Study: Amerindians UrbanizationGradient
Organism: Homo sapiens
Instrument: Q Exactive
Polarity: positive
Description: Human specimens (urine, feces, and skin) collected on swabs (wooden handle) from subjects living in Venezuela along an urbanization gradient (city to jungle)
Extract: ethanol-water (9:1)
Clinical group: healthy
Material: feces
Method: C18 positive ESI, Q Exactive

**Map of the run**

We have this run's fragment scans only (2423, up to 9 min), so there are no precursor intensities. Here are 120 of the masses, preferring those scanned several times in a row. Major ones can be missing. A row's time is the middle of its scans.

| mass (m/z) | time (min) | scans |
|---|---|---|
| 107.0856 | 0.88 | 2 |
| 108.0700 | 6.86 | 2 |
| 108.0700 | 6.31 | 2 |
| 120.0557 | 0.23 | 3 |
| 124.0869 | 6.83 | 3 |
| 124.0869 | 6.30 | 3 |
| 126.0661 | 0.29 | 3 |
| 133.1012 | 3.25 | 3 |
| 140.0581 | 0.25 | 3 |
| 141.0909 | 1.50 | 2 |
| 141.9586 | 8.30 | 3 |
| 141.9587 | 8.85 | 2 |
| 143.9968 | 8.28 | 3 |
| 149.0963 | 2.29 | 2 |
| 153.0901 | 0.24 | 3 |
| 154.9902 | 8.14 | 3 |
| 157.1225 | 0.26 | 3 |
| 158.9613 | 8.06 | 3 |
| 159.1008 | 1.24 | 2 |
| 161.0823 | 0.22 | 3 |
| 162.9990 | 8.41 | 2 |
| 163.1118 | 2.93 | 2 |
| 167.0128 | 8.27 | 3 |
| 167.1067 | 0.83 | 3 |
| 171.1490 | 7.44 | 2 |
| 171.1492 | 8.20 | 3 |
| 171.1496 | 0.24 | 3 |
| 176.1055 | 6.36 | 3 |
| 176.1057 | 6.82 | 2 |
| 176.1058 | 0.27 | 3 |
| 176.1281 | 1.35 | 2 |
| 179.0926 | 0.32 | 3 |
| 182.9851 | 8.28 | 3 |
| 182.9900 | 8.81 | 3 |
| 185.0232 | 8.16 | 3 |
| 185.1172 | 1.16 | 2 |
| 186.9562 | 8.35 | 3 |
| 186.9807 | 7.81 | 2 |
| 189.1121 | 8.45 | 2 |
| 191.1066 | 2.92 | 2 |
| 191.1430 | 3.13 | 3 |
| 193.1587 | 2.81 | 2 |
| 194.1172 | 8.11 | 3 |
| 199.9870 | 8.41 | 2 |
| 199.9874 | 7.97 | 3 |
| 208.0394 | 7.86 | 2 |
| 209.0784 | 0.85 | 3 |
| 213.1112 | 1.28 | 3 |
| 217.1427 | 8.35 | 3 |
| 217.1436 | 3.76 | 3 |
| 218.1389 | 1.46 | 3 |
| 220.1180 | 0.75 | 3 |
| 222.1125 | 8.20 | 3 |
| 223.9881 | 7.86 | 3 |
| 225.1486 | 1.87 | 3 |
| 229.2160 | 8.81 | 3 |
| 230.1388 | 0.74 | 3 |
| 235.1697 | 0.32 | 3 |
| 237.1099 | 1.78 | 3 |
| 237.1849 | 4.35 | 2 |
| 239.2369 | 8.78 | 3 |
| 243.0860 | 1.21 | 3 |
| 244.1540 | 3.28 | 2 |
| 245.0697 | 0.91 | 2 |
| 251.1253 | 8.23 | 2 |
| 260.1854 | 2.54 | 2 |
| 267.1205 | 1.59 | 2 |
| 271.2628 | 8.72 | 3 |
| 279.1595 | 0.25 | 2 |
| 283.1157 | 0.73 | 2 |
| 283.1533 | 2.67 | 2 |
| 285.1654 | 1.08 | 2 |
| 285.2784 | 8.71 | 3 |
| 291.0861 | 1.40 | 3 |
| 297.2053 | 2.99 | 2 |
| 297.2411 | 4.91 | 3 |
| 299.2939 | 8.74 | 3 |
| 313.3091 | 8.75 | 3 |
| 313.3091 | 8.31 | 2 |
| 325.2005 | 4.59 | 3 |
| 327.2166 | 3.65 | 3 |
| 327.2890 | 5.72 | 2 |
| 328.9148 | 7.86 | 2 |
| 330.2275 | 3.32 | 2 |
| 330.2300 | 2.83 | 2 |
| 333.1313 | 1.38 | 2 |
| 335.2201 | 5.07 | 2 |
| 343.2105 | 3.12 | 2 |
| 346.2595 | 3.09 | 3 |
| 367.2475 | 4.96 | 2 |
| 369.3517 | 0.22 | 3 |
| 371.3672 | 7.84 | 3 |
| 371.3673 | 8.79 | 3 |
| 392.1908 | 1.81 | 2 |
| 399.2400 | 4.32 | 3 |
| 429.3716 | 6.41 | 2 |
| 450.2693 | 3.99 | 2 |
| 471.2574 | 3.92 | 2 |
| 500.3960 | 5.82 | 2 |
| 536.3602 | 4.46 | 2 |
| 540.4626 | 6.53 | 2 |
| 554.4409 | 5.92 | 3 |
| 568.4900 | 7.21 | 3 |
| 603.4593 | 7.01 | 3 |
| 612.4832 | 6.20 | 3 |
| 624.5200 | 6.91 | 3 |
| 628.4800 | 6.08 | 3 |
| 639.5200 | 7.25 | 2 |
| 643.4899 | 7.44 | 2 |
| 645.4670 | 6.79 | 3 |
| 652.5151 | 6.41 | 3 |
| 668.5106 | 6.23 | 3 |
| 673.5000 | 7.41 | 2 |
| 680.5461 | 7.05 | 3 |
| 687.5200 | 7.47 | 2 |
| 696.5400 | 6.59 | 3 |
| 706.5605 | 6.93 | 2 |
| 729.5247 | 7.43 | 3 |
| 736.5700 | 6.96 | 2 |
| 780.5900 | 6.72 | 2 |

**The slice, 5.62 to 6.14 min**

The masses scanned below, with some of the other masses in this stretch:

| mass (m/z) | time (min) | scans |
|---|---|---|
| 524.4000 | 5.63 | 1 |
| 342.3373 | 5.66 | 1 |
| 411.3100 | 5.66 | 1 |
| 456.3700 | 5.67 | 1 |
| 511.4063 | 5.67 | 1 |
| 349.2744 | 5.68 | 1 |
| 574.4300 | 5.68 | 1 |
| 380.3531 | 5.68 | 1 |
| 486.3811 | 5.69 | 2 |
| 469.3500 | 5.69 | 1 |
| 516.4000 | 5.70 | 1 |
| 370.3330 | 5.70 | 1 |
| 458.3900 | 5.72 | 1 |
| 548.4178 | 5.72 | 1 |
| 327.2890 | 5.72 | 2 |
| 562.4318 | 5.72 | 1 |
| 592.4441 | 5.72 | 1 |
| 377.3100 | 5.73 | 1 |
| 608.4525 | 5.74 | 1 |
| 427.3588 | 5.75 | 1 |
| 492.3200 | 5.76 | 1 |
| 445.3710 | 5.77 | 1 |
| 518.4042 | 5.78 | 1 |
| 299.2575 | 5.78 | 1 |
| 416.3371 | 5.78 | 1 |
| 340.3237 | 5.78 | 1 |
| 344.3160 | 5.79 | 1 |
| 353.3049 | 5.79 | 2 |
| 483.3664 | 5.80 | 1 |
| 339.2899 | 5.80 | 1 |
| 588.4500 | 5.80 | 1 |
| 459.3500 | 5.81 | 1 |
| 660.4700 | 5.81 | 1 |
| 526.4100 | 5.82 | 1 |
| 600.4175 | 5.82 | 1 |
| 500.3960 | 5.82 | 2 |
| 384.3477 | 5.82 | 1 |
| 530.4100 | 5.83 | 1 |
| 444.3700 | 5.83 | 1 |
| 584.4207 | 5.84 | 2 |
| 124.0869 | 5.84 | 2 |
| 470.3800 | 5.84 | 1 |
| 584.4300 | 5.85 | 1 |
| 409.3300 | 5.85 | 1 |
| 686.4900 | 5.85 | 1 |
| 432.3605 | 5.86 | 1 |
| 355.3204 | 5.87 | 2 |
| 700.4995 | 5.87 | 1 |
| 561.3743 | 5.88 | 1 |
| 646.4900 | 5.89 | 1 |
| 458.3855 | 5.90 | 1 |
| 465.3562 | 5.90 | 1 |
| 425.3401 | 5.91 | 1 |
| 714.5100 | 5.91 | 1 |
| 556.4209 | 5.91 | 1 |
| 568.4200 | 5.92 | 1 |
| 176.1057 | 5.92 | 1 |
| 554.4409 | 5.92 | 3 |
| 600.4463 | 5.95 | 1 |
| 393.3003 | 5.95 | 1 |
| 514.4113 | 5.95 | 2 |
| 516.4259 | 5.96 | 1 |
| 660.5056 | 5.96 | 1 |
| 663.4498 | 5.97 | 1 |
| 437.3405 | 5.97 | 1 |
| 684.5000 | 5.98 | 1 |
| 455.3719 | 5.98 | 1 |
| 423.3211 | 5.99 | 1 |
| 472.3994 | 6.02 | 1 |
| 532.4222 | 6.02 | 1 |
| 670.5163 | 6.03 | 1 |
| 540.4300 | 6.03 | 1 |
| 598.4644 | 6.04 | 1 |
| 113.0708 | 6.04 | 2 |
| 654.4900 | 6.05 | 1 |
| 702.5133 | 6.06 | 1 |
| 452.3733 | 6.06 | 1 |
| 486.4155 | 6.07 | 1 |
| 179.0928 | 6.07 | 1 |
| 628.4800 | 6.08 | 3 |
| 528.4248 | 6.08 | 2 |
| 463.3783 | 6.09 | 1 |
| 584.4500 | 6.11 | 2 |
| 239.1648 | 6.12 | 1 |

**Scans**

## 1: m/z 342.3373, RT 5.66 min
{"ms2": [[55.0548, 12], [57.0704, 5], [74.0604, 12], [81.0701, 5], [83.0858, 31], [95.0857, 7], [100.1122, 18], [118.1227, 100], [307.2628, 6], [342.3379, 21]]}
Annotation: Likely formula C21H43NO2 ([M+H]+, ion C21H44NO2+). (p = 0.95).
Annotated peaks: m/z 55.0548 C4H7+ | m/z 57.0704 C4H9+ | m/z 74.0604 C3H8NO+ | m/z 81.0701 C6H9+ | m/z 83.0858 C6H11+ | m/z 95.0857 C7H11+ | m/z 100.1122 C6H14N+ | m/z 118.1227 C6H16NO+ | m/z 342.3379 C21H44NO2+ precursor

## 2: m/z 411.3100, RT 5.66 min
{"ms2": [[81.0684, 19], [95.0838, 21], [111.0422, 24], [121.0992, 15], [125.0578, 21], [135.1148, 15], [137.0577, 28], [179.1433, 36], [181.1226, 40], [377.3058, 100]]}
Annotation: Tentative composition C24H43O5+. Another ion of the same compound would help confirm this.

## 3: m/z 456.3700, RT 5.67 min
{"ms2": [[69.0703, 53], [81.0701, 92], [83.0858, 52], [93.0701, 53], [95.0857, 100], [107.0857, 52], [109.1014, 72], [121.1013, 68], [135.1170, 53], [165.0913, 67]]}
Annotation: Likely formula C26H46O5 ([M+NH4]+, ion C26H50NO5+). (p = 0.96).
Annotated peaks: m/z 69.0703 C5H9+ | m/z 81.0701 C6H9+ | m/z 83.0858 C6H11+ | m/z 93.0701 C7H9+ | m/z 95.0857 C7H11+ | m/z 107.0857 C8H11+ | m/z 109.1014 C8H13+ | m/z 165.0913 C10H13O2+

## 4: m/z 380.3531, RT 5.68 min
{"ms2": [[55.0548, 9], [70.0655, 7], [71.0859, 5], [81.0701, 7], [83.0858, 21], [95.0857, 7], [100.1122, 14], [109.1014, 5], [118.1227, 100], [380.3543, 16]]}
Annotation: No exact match. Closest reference: NAE 18:2 ([M+H]+ 324.2897), shifted by +56.0626 (+C4H8). 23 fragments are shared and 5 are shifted. That gives C24H45NO2 ([M+H]+). Likely change: C4H8 more (longer chain). The formula is firmer than the structure.
Annotated peaks: m/z 55.0548 C4H7+ | m/z 71.0859 C5H11+ | m/z 81.0701 C6H9+ | m/z 83.0858 C6H11+ | m/z 95.0857 C7H11+ | m/z 109.1014 C8H13+ | m/z 118.1227 C6H16NO+ | m/z 380.3543 C24H46NO2+ precursor

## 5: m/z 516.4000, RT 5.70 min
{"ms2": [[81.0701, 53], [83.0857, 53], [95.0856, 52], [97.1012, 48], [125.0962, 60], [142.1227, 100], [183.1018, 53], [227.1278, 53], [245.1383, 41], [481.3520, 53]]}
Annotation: Low-mass fragments fit 97.1012 C7H13+, 95.0856 C7H11+, 83.0857 C6H11+, 81.0701 C6H9+. Tentative formulas, best first: C27H54N3O6+ 0.20.

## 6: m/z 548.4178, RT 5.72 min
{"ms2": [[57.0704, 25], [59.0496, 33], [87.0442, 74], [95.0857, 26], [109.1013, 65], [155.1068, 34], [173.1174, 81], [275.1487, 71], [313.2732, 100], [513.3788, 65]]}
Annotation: Tentative composition C29H58NO8+. Another ion of the same compound would help confirm this. (p = 0.60).
Annotated peaks: m/z 57.0704 C4H9+ | m/z 59.0496 C3H7O+ | m/z 87.0442 C4H7O2+ | m/z 95.0857 C7H11+ | m/z 109.1013 C8H13+ | m/z 155.1068 C9H15O2+ | m/z 173.1174 C9H17O3+ | m/z 275.1487 C13H23O6+ | m/z 313.2732 C19H37O3+ | m/z 513.3788 C29H53O7+ (H2O + NH3 lost)

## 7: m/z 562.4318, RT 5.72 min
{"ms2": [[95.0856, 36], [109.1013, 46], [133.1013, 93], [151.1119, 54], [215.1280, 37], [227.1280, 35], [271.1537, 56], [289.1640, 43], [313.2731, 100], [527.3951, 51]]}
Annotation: Likely formula C30H56O8 ([M+NH4]+, ion C30H60NO8+). (p = 0.98).
Annotated peaks: m/z 95.0856 C7H11+ | m/z 109.1013 C8H13+ | m/z 151.1119 C10H15O+ | m/z 215.1280 C11H19O4+ | m/z 227.1280 C12H19O4+ | m/z 271.1537 C14H23O5+ | m/z 289.1640 C14H25O6+ | m/z 313.2731 C19H37O3+ | m/z 527.3951 C30H55O7+ (H2O + NH3 lost)

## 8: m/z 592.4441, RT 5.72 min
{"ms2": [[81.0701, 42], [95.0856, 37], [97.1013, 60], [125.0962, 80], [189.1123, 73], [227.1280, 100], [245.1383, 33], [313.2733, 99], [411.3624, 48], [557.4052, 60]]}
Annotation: Neutral losses: H2O + NH3 to 557.4052. Low-mass fragments fit 97.1013 C7H13+, 95.0856 C7H11+, 81.0701 C6H9+. Tentative formulas, best first: C31H62NO9+ 0.13.

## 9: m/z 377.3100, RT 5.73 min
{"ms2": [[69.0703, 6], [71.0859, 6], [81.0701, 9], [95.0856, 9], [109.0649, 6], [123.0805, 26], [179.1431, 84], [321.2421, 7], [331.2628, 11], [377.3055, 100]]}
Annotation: Low-mass fragments fit 95.0856 C7H11+, 81.0701 C6H9+, 71.0859 C5H11+, 69.0703 C5H9+. Tentative formulas, best first: C21H45O3S+ 0.11.

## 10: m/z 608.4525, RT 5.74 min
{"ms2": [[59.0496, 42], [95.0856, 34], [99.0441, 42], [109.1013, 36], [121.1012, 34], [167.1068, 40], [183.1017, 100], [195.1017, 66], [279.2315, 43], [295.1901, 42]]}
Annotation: Likely formula C35H58O7 ([M+NH4]+, ion C35H62NO7+). (p = 0.92).
Annotated peaks: m/z 59.0496 C3H7O+ | m/z 95.0856 C7H11+ | m/z 99.0441 C5H7O2+ | m/z 109.1013 C8H13+ | m/z 167.1068 C10H15O2+ | m/z 183.1017 C10H15O3+ | m/z 195.1017 C11H15O3+ | m/z 279.2315 C18H31O2+ | m/z 295.1901 C17H27O4+

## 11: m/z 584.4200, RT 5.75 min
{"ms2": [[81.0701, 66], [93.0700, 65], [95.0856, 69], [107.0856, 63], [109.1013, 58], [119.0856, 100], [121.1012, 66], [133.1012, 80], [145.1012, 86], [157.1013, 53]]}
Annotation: Low-mass fragments fit 157.1013 C12H13+, 145.1012 C11H13+, 119.0856 C9H11+, 109.1013 C8H13+, 107.0856 C8H11+, 95.0856 C7H11+, 93.0700 C7H9+, 81.0701 C6H9+.

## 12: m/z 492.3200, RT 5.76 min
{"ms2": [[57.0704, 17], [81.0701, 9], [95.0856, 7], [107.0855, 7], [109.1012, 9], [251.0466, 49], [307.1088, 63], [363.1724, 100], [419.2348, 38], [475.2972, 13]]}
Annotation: [M+NH4]+ of C28H43O4P; best candidate, uncertain: bis(2,4-ditert-butylphenyl) hydrogen phosphate, CC(C)(C)c1ccc(OP(=O)(O)Oc2ccc(C(C)(C)C)cc2C(C)(C)C)c(C(C)(C)C)c1. (p = 0.61).
Candidates for C28H43O4P [M+NH4]+, with the chance of each: bis(2,4-ditert-butylphenyl) hydrogen phosphate, CC(C)(C)c1ccc(OP(=O)(O)Oc2ccc(C(C)(C)C)cc2C(C)(C)C)c(C(C)(C)C)c1, p=0.61 | bis(2,6-ditert-butylphenyl) hydrogen phosphate, CC(C)(C)c1cccc(C(C)(C)C)c1OP(=O)(O)Oc1c(C(C)(C)C)cccc1C(C)(C)C, p=0.04 | bis(3,5-ditert-butylphenyl) hydrogen phosphate, CC(C)(C)c1cc(OP(=O)(O)Oc2cc(C(C)(C)C)cc(C(C)(C)C)c2)cc(C(C)(C)C)c1, p=0.03 | something else, p=0.32
Annotated peaks: m/z 57.0704 C4H9+ | m/z 81.0701 C6H9+ | m/z 95.0856 C7H11+ | m/z 107.0855 C8H11+ | m/z 109.1012 C8H13+ | m/z 251.0466 C12H12O4P+ | m/z 307.1088 C16H20O4P+ | m/z 363.1724 C20H28O4P+ | m/z 419.2348 C24H36O4P+ (C4H11N lost) | m/z 475.2972 C28H44O4P+ (NH3 lost)

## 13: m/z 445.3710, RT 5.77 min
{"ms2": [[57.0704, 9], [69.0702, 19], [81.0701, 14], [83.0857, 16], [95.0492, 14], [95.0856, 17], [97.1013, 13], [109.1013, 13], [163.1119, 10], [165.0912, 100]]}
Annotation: Ion formula C29H49O3+; adduct and structure open. (p = 1.00).
Annotated peaks: m/z 57.0704 C4H9+ | m/z 69.0702 C5H9+ | m/z 81.0701 C6H9+ | m/z 83.0857 C6H11+ | m/z 95.0492 C6H7O+ | m/z 95.0856 C7H11+ | m/z 97.1013 C7H13+ | m/z 109.1013 C8H13+ | m/z 163.1119 C11H15O+ | m/z 165.0912 C10H13O2+

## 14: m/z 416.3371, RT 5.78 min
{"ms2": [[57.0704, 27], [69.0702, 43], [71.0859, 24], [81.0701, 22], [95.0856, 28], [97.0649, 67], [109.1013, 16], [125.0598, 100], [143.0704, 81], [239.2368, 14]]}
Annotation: Ion formula C23H46NO5+; adduct and structure open. (p = 0.98).
Annotated peaks: m/z 57.0704 C4H9+ | m/z 69.0702 C5H9+ | m/z 71.0859 C5H11+ | m/z 81.0701 C6H9+ | m/z 95.0856 C7H11+ | m/z 97.0649 C6H9O+ | m/z 109.1013 C8H13+ | m/z 125.0598 C7H9O2+ | m/z 143.0704 C7H11O3+ | m/z 239.2368 C16H31O+

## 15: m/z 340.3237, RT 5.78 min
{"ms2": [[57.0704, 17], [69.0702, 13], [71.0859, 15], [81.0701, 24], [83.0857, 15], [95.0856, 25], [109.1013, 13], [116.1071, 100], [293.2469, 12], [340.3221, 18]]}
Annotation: Low-mass fragments fit 109.1013 C8H13+, 95.0856 C7H11+, 83.0857 C6H11+, 81.0701 C6H9+, 71.0859 C5H11+, 69.0702 C5H9+, 57.0704 C4H9+.

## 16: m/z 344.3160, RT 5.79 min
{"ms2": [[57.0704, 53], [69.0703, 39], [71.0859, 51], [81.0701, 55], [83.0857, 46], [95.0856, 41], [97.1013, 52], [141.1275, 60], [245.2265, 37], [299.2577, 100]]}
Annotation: Ion formula C20H42NO3+; adduct and structure open. (p = 1.00).
Annotated peaks: m/z 57.0704 C4H9+ | m/z 69.0703 C5H9+ | m/z 71.0859 C5H11+ | m/z 81.0701 C6H9+ | m/z 83.0857 C6H11+ | m/z 95.0856 C7H11+ | m/z 97.1013 C7H13+ | m/z 141.1275 C9H17O+ | m/z 245.2265 C18H29+ | m/z 299.2577 C18H35O3+ (C2H7N lost)

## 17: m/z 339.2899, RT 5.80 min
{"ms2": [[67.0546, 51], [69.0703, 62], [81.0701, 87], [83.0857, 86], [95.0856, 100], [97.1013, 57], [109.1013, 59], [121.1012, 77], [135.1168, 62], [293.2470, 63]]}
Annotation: Likely formula C21H40O4 ([M+H-H2O]+, ion C21H39O3+). (p = 0.90).
Annotated peaks: m/z 67.0546 C5H7+ | m/z 69.0703 C5H9+ | m/z 81.0701 C6H9+ | m/z 83.0857 C6H11+ | m/z 95.0856 C7H11+ | m/z 97.1013 C7H13+ | m/z 109.1013 C8H13+ | m/z 293.2470 C19H33O2+ (C2H6O lost)

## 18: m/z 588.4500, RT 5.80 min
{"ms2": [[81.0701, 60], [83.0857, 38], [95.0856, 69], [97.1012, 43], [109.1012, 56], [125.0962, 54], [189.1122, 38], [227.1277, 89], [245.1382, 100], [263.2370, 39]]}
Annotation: Tentative composition C32H62NO8+. A better scan would help confirm this. (p = 0.53).
Annotated peaks: m/z 81.0701 C6H9+ | m/z 83.0857 C6H11+ | m/z 95.0856 C7H11+ | m/z 97.1012 C7H13+ | m/z 109.1012 C8H13+ | m/z 189.1122 C9H17O4+ | m/z 227.1277 C12H19O4+ | m/z 245.1382 C12H21O5+ | m/z 263.2370 C18H31O+

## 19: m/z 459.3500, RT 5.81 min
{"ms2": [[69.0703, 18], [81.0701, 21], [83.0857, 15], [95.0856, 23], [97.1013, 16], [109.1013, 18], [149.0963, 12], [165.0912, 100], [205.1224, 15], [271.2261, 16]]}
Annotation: Likely formula C29H46O4 ([M+H]+, ion C29H47O4+). (p = 0.70). Class: Prenol lipids.
Candidates for C29H46O4 [M+H]+, with the chance of each: CC(=CCCC(C)CCCC(C)CCCC1(C)CCc2c(C)c(O)c(C)c(C)c2O1)C(=O)O (in silico), p=0.14 | Cc1c(C)c2c(c(C=O)c1O)CCC(C)(C(=O)CCC(C)CCCC(C)CCCC(C)C)O2, p=0.10 | something else, p=0.76
Annotated peaks: m/z 69.0703 C5H9+ | m/z 81.0701 C6H9+ | m/z 83.0857 C6H11+ | m/z 95.0856 C7H11+ | m/z 97.1013 C7H13+ | m/z 109.1013 C8H13+ | m/z 149.0963 C10H13O+ | m/z 165.0912 C10H13O2+ | m/z 205.1224 C13H17O2+ | m/z 271.2261 C16H31O3+

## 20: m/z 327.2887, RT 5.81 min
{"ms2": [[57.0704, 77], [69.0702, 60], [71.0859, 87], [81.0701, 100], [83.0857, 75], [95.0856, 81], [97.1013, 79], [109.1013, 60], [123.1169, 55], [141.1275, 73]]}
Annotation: Ion formula C20H39O3+; adduct and structure open. (p = 1.00).
Annotated peaks: m/z 57.0704 C4H9+ | m/z 69.0702 C5H9+ | m/z 71.0859 C5H11+ | m/z 81.0701 C6H9+ | m/z 83.0857 C6H11+ | m/z 95.0856 C7H11+ | m/z 97.1013 C7H13+ | m/z 109.1013 C8H13+ | m/z 123.1169 C9H15+ | m/z 141.1275 C9H17O+

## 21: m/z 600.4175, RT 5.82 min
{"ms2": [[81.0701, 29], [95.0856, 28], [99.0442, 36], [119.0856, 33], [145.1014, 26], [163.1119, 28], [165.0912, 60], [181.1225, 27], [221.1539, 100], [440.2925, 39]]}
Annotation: Low-mass fragments fit 145.1014 C11H13+, 119.0856 C9H11+, 95.0856 C7H11+, 81.0701 C6H9+. Tentative formulas, best first: C36H59NO4P+ 0.22.

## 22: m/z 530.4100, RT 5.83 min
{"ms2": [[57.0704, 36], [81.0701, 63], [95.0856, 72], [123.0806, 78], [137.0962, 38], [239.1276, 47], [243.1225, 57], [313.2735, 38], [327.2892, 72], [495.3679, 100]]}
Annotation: Low-mass fragments fit 95.0856 C7H11+, 81.0701 C6H9+, 57.0704 C4H9+.

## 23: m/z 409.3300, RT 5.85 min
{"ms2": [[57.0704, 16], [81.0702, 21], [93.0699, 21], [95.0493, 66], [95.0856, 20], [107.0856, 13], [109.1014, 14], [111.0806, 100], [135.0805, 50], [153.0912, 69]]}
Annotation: Ion formula C25H45O4+; adduct and structure open. (p = 0.95).
Annotated peaks: m/z 57.0704 C4H9+ | m/z 81.0702 C6H9+ | m/z 93.0699 C7H9+ | m/z 95.0493 C6H7O+ | m/z 95.0856 C7H11+ | m/z 107.0856 C8H11+ | m/z 109.1014 C8H13+ | m/z 111.0806 C7H11O+ | m/z 135.0805 C9H11O+ | m/z 153.0912 C9H13O2+

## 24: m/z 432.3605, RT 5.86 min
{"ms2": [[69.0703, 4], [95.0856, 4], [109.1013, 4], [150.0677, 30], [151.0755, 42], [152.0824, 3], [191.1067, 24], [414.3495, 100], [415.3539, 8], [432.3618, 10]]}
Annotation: Neutral losses: H2O to 414.3495. Tentative formulas, best first: C26H46N3O2+ 0.52. If right, neutral C26H45N3O2, [M+H]+. Assuming C26H46N3O2+: assigned product ions: 414.3495 C26H44N3O+, 191.1067 C12H15O2+, 151.0755 C9H11O2+, 95.0856 C7H11+.

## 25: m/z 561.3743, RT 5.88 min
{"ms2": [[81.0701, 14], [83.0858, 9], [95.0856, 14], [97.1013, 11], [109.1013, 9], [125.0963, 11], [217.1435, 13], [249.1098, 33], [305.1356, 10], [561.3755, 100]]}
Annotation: Low-mass fragments fit 109.1013 C8H13+, 97.1013 C7H13+, 95.0856 C7H11+, 83.0858 C6H11+, 81.0701 C6H9+. Tentative formulas, best first: C28H53N2O9+ 0.32.

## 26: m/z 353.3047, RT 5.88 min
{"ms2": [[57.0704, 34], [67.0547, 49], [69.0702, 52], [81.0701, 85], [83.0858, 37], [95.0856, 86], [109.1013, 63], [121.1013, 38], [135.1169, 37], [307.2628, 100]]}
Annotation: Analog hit: FA 18:2;O | [M+H]+ | delta +56.0626 | +C4H8. (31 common, 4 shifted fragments) Formula C22H40O3, [M+H]+. Most simply C4H8 more (longer chain), position undetermined. The link is tentative.
Annotated peaks: m/z 57.0704 C4H9+ | m/z 67.0547 C5H7+ | m/z 69.0702 C5H9+ | m/z 81.0701 C6H9+ | m/z 83.0858 C6H11+ | m/z 95.0856 C7H11+ | m/z 109.1013 C8H13+

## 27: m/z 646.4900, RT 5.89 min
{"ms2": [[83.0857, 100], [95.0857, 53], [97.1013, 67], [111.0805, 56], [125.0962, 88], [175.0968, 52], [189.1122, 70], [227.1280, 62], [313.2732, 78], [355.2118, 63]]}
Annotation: Tentative composition C35H68NO9+.
Annotated peaks: m/z 83.0857 C6H11+ | m/z 95.0857 C7H11+ | m/z 97.1013 C7H13+ | m/z 111.0805 C7H11O+ | m/z 175.0968 C8H15O4+ | m/z 189.1122 C9H17O4+ | m/z 227.1280 C12H19O4+ | m/z 313.2732 C19H37O3+ | m/z 355.2118 C19H31O6+

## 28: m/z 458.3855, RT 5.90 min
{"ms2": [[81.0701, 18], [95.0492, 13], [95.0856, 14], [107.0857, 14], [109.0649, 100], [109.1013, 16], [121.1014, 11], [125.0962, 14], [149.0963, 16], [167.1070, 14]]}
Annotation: Tentative formulas, best first: C26H52NO5+ 0.73. Assuming C26H52NO5+: assigned ions: 167.1070 C10H15O2+, 149.0963 C10H13O+, 109.1013 C8H13+, 109.0649 C7H9O+, 107.0857 C8H11+, 95.0856 C7H11+, 95.0492 C6H7O+, 81.0701 C6H9+.

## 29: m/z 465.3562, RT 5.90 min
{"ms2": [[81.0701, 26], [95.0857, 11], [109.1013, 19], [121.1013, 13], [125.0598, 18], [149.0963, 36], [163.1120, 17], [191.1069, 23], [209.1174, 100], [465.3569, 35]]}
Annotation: Tentative composition C28H49O5+. Possibly formed in the source. (p = 0.85).
Annotated peaks: m/z 81.0701 C6H9+ | m/z 95.0857 C7H11+ | m/z 109.1013 C8H13+ | m/z 125.0598 C7H9O2+ | m/z 149.0963 C10H13O+ | m/z 163.1120 C11H15O+ | m/z 191.1069 C12H15O2+ | m/z 209.1174 C12H17O3+ | m/z 465.3569 C28H49O5+ precursor

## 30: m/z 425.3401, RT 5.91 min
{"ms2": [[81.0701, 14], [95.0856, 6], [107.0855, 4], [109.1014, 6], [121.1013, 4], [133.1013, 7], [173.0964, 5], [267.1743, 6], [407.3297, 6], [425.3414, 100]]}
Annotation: Ion formula C29H45O2+; adduct and structure open. (p = 1.00).
Annotated peaks: m/z 81.0701 C6H9+ | m/z 95.0856 C7H11+ | m/z 107.0855 C8H11+ | m/z 109.1014 C8H13+ | m/z 173.0964 C12H13O+ | m/z 267.1743 C19H23O+ | m/z 407.3297 C29H43O+ (H2O lost) | m/z 425.3414 C29H45O2+ precursor

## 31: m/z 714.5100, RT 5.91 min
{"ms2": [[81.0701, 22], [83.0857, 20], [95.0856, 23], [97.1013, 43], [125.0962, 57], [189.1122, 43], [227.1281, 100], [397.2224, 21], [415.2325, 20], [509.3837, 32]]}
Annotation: Tentative composition C39H72NO10+.
Annotated peaks: m/z 81.0701 C6H9+ | m/z 83.0857 C6H11+ | m/z 95.0856 C7H11+ | m/z 97.1013 C7H13+ | m/z 189.1122 C9H17O4+ | m/z 227.1281 C12H19O4+ | m/z 397.2224 C21H33O7+ | m/z 415.2325 C21H35O8+ | m/z 509.3837 C30H53O6+

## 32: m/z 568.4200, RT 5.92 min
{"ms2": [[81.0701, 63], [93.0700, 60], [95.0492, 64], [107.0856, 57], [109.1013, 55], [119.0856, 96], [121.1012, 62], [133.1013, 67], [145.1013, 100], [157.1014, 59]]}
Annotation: Tentative composition C30H59NNaO7+. Another ion of the same compound would help confirm this. (p = 0.88).
Annotated peaks: m/z 81.0701 C6H9+ | m/z 93.0700 C7H9+ | m/z 95.0492 C6H7O+ | m/z 107.0856 C8H11+ | m/z 109.1013 C8H13+ | m/z 119.0856 C9H11+ | m/z 145.1013 C11H13+ | m/z 157.1014 C12H13+

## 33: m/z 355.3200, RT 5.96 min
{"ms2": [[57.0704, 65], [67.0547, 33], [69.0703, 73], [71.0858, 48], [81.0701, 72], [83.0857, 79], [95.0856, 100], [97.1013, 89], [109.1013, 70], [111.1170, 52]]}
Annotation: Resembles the [M+H]+ spectrum of FA 22:1 (m/z 339.3258); the precursor differs by +O. 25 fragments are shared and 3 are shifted. So [M+H]+ of C22H42O3. Suggests an extra oxygen (hydroxylated or oxidized form). Treat the relationship as a lead only.
Annotated peaks: m/z 57.0704 C4H9+ | m/z 67.0547 C5H7+ | m/z 69.0703 C5H9+ | m/z 71.0858 C5H11+ | m/z 81.0701 C6H9+ | m/z 83.0857 C6H11+ | m/z 95.0856 C7H11+ | m/z 97.1013 C7H13+ | m/z 109.1013 C8H13+ | m/z 111.1170 C8H15+

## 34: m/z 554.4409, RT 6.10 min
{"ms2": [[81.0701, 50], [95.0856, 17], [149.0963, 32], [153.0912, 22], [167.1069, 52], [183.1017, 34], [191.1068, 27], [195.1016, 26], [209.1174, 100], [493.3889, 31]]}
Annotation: Tentative composition C32H60NO6+. Another ion of the same compound would help confirm this. (p = 0.55).
Annotated peaks: m/z 81.0701 C6H9+ | m/z 95.0856 C7H11+ | m/z 149.0963 C10H13O+ | m/z 153.0912 C9H13O2+ | m/z 167.1069 C10H15O2+ | m/z 183.1017 C10H15O3+ | m/z 191.1068 C12H15O2+ | m/z 195.1016 C11H15O3+ | m/z 209.1174 C12H17O3+ | m/z 493.3889 C30H53O5+ (C2H7NO lost)

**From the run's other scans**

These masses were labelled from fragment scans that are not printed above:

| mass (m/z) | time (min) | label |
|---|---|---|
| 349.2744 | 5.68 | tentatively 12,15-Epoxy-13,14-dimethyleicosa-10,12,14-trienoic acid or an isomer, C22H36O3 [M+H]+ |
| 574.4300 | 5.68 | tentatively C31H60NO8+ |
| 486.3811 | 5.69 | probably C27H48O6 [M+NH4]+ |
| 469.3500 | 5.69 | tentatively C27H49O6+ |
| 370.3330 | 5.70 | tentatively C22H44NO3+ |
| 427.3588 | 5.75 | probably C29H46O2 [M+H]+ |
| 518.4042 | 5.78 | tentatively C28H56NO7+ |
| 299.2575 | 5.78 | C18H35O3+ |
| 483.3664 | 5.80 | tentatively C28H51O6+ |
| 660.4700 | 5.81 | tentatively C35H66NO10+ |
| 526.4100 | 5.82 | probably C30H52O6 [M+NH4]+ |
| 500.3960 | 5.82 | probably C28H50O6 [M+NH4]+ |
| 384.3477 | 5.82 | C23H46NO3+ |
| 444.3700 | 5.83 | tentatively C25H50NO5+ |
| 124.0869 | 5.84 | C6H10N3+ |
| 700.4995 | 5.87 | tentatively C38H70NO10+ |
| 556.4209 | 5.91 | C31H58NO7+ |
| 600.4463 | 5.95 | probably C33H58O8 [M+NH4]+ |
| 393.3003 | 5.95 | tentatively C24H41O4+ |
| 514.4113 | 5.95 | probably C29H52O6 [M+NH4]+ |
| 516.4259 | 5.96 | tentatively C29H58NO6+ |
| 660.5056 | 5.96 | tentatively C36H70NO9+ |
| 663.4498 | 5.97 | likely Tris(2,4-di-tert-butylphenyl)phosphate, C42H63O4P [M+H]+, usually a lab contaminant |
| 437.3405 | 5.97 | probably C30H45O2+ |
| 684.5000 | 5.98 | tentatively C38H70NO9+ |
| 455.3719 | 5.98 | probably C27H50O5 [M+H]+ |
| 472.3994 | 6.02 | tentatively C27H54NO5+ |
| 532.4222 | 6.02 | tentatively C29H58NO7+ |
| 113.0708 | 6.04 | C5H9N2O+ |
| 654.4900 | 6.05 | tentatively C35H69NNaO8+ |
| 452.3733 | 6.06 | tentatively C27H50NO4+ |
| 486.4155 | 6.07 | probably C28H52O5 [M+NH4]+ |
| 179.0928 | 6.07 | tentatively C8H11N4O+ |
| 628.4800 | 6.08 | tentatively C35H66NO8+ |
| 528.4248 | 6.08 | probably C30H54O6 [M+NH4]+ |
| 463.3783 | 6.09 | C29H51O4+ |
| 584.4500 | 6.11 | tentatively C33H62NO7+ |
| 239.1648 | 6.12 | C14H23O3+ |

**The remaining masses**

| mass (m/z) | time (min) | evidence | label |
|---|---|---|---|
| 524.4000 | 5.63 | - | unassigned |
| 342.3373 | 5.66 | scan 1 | probably C21H43NO2 [M+H]+ |
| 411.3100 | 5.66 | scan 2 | tentatively C24H43O5+ |
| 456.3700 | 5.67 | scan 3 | probably C26H46O5 [M+NH4]+ |
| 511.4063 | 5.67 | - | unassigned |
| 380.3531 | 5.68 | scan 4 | probably C24H45NO2 [M+H]+ |
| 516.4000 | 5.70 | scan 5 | unassigned |
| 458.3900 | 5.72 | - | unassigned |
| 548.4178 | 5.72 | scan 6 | tentatively C29H58NO8+ |
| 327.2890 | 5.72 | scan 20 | C20H39O3+ |
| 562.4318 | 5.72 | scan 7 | probably C30H56O8 [M+NH4]+ |
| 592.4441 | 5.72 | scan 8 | unassigned |
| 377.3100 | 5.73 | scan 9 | unassigned |
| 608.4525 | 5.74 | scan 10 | probably C35H58O7 [M+NH4]+ |
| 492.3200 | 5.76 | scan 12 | tentatively bis(2,4-ditert-butylphenyl) hydrogen phosphate, C28H43O4P [M+NH4]+, usually a lab contaminant |
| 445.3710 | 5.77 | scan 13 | C29H49O3+ |
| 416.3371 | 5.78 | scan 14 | C23H46NO5+ |
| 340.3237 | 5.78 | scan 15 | unassigned |
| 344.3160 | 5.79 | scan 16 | C20H42NO3+ |
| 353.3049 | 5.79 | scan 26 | probably C22H40O3 [M+H]+ |
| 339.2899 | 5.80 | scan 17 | probably C21H40O4 [M+H-H2O]+ |
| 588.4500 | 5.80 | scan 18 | tentatively C32H62NO8+ |
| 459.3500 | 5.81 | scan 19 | probably C29H46O4 [M+H]+ |
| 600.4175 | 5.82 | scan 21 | unassigned |
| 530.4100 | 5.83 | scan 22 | unassigned |
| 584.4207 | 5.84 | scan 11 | unassigned |
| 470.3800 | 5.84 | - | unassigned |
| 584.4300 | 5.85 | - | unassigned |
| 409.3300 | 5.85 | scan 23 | C25H45O4+ |
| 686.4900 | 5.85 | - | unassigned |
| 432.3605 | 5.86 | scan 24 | unassigned |
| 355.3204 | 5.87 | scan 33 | probably C22H42O3 [M+H]+ |
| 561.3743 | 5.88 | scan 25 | unassigned |
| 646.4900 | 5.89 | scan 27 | tentatively C35H68NO9+ |
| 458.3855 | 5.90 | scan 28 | unassigned |
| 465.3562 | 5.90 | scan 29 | tentatively C28H49O5+ |
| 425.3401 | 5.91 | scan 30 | C29H45O2+ |
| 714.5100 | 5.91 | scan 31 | tentatively C39H72NO10+ |
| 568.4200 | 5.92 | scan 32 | tentatively C30H59NNaO7+ |
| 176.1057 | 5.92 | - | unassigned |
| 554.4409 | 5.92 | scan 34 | tentatively C32H60NO6+ |
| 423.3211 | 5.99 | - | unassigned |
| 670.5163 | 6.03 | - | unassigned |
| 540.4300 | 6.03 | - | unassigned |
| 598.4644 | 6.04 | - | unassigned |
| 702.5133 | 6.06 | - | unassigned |